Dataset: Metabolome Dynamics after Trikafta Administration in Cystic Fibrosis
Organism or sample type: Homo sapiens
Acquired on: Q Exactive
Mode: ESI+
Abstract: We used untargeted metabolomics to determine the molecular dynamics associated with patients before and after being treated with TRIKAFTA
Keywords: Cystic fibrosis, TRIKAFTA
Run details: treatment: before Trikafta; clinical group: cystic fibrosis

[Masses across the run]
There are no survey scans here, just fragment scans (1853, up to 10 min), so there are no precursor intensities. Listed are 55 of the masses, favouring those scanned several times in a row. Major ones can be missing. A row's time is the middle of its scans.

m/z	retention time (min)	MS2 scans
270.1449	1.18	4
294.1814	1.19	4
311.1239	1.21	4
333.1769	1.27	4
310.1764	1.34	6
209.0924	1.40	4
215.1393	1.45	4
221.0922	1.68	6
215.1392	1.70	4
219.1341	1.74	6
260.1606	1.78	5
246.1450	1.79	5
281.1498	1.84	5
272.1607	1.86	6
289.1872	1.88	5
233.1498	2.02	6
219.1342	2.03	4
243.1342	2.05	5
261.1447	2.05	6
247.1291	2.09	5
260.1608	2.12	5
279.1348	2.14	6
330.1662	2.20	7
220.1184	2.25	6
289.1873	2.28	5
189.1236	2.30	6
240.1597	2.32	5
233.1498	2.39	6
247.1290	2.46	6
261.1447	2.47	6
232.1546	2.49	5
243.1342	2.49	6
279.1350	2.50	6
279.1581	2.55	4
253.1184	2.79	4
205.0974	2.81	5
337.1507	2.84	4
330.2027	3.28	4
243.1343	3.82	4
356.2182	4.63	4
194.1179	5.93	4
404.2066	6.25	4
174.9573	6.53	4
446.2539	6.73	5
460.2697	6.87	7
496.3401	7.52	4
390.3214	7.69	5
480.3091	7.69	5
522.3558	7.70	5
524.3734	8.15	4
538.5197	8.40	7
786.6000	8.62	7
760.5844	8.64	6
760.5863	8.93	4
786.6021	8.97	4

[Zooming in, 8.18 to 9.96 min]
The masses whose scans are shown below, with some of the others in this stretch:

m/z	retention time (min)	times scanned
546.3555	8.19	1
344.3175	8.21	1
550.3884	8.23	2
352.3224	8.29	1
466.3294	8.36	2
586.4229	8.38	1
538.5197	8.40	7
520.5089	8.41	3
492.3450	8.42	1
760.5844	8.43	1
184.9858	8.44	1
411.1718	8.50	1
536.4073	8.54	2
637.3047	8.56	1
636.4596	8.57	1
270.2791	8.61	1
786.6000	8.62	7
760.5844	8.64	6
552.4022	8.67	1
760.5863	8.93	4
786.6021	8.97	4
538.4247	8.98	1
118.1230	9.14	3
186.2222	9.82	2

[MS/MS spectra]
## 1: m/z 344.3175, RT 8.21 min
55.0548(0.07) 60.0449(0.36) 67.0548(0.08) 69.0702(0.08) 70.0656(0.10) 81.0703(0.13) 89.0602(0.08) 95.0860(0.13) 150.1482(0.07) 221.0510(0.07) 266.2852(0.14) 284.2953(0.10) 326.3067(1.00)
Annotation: Likely the lipid Cer 20:0;O2 (C20H41NO3, [M+H]+). Confidence 0.90.
Peak formulas, by exact mass: 326.3067 C20H40NO2+ | 284.2953 C18H38NO+ | 266.2852 C18H36N+ | 95.0860 C7H11+ | 81.0703 C6H9+ | 70.0656 C4H8N+ | 69.0702 C5H9+ | 67.0548 C5H7+ | 60.0449 C2H6NO+ | 55.0548 C4H7+

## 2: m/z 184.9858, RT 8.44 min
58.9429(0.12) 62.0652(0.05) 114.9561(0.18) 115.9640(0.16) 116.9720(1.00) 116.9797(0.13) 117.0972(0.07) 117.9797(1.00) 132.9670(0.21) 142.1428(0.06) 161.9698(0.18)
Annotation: Likely inorganic or metal-containing ion. Confidence 0.80.

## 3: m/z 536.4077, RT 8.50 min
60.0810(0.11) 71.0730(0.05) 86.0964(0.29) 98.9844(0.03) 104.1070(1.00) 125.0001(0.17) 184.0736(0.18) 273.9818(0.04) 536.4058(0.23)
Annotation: Likely the lipid LPC O-20:1 (C28H58NO6P, [M+H]+). Confidence 0.87.
Peak formulas, by exact mass: 536.4058 precursor | 184.0736 C5H15NO4P+ | 125.0001 C2H6O4P+ | 104.1070 C5H14NO+ | 86.0964 C5H12N+ | 60.0810 C3H10N+

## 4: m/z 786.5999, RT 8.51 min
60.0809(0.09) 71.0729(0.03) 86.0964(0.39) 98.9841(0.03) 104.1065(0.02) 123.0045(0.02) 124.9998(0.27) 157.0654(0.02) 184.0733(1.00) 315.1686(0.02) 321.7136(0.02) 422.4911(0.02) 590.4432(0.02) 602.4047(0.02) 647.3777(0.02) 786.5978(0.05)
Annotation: Fragments are those of a phosphatidylcholine. Mass fits PC 36:2, C44H84NO8P, as [M+H]+.
Peak formulas, by exact mass: 786.5978 precursor | 184.0733 C5H15NO4P+ | 124.9998 C2H6O4P+ | 86.0964 C5H12N+ | 60.0809 C3H10N+

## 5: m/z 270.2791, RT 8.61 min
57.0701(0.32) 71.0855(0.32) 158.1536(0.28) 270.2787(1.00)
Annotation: Likely formula C17H35NO ([M+H]+, ion C17H36NO+). Confidence 0.97.
Peak formulas, by exact mass: 270.2787 precursor | 158.1536 C9H20NO+ | 71.0855 C5H11+ | 57.0701 C4H9+
Structure candidates for C17H35NO [M+H]+, most likely first: N,N-bis(2-ethylhexyl)formamide, CCCCC(CC)CN(C=O)CC(CC)CCCC: 0.28 | N,N-dioctylformamide, CCCCCCCCN(C=O)CCCCCCCC: 0.06 | N-octylnonanamide, CCCCCCCCNC(=O)CCCCCCCC: 0.04 | none of these: 0.62

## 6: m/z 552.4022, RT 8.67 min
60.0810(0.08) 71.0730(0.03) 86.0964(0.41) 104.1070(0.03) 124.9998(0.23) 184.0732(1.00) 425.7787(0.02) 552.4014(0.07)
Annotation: Fragments are those of a lysophosphatidylcholine. Mass fits LPC 20:0, C28H58NO7P, as [M+H]+. Branching and the place of the chain on the backbone are not determined.
Peak formulas, by exact mass: 552.4014 precursor | 184.0732 C5H15NO4P+ | 124.9998 C2H6O4P+ | 86.0964 C5H12N+ | 60.0810 C3H10N+

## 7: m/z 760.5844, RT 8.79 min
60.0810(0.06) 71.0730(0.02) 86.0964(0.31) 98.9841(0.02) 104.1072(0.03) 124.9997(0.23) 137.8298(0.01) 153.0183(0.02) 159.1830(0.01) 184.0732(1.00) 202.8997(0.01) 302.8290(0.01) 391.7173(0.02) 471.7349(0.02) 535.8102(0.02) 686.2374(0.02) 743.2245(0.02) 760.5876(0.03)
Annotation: PC 34:1, C42H82NO8P, [M+H]+; phosphatidylcholine by its class-specific fragments.
Peak formulas, by exact mass: 760.5876 precursor | 184.0732 C5H15NO4P+ | 124.9997 C2H6O4P+ | 86.0964 C5H12N+ | 60.0810 C3H10N+

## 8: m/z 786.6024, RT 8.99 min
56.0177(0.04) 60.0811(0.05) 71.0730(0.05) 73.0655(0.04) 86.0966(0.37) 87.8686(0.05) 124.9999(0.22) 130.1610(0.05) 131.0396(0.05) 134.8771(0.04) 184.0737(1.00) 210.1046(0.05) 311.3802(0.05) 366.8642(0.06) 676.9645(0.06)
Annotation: PC 36:2, C44H84NO8P, [M+H]+; phosphatidylcholine by its class-specific fragments. Sum composition; the individual chains are not resolved.
Peak formulas, by exact mass: 184.0737 C5H15NO4P+ | 124.9999 C2H6O4P+ | 86.0966 C5H12N+ | 73.0655 C4H9O+ | 60.0811 C3H10N+

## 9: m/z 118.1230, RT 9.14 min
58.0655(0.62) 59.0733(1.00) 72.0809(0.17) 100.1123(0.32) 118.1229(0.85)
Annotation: [M+H]+ of C6H15NO, probably N,N-Diethylethanolamine, CCN(CC)CCO. Confidence 0.85. Class: Organonitrogen compounds.
Peak formulas, by exact mass: 118.1229 precursor | 100.1123 C6H14N+ | 72.0809 C4H10N+ | 58.0655 C3H8N+
Structure candidates for C6H15NO [M+H]+, most likely first: N,N-Diethylethanolamine, CCN(CC)CCO: 0.85 | none of these: 0.15

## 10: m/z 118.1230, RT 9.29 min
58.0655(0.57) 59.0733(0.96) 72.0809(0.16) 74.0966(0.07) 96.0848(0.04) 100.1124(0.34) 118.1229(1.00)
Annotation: [M+H]+ of C6H15NO, probably N,N-Diethylethanolamine, CCN(CC)CCO. Confidence 0.85. Class: Organonitrogen compounds.
Peak formulas, by exact mass: 118.1229 precursor | 100.1124 C6H14N+ | 74.0966 C4H12N+ | 72.0809 C4H10N+ | 58.0655 C3H8N+
Structure candidates for C6H15NO [M+H]+, most likely first: N,N-Diethylethanolamine, CCN(CC)CCO: 0.85 | none of these: 0.15

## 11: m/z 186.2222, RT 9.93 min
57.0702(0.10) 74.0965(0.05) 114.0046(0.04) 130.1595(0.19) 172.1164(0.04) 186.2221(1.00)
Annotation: The ion is C12H28N+. Confidence 1.00. Class: Organonitrogen compounds.
Peak formulas, by exact mass: 186.2221 precursor | 130.1595 C8H20N+ | 74.0965 C4H12N+ | 57.0702 C4H9+

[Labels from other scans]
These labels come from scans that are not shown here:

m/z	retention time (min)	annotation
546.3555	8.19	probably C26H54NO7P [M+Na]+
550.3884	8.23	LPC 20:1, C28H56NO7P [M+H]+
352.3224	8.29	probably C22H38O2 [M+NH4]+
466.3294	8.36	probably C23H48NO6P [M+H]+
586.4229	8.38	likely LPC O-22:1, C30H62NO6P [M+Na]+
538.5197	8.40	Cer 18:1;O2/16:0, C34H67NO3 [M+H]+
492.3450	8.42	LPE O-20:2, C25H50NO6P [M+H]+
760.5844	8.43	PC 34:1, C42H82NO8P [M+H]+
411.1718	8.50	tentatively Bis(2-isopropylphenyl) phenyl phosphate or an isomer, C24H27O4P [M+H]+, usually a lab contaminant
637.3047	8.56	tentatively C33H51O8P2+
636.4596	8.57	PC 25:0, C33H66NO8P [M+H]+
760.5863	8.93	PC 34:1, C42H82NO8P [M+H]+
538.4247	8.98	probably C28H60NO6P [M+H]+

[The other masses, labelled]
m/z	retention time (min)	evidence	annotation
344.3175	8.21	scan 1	likely Cer 20:0;O2, C20H41NO3 [M+H]+
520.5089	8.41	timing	probably [M+H-H2O]+ of the molecule that gives 538.5197 (Cer 18:1;O2/16:0)
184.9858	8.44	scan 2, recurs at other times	probably an inorganic or metal-containing ion (perhaps background, or a peak's tail)
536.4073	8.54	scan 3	likely LPC O-20:1, C28H58NO6P [M+H]+
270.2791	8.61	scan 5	probably C17H35NO [M+H]+
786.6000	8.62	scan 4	PC 36:2, C44H84NO8P [M+H]+
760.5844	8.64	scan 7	PC 34:1, C42H82NO8P [M+H]+
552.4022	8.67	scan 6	LPC 20:0, C28H58NO7P [M+H]+
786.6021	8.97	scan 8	PC 36:2, C44H84NO8P [M+H]+
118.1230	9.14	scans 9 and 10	likely N,N-Diethylethanolamine, C6H15NO [M+H]+, usually a lab contaminant
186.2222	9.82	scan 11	C12H28N+

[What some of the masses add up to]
- At 8.40 min, 2 masses probably come from one molecule, Cer 18:1;O2/16:0 (C34H67NO3): 538.5197 [M+H]+ and 520.5089 [M+H-H2O]+.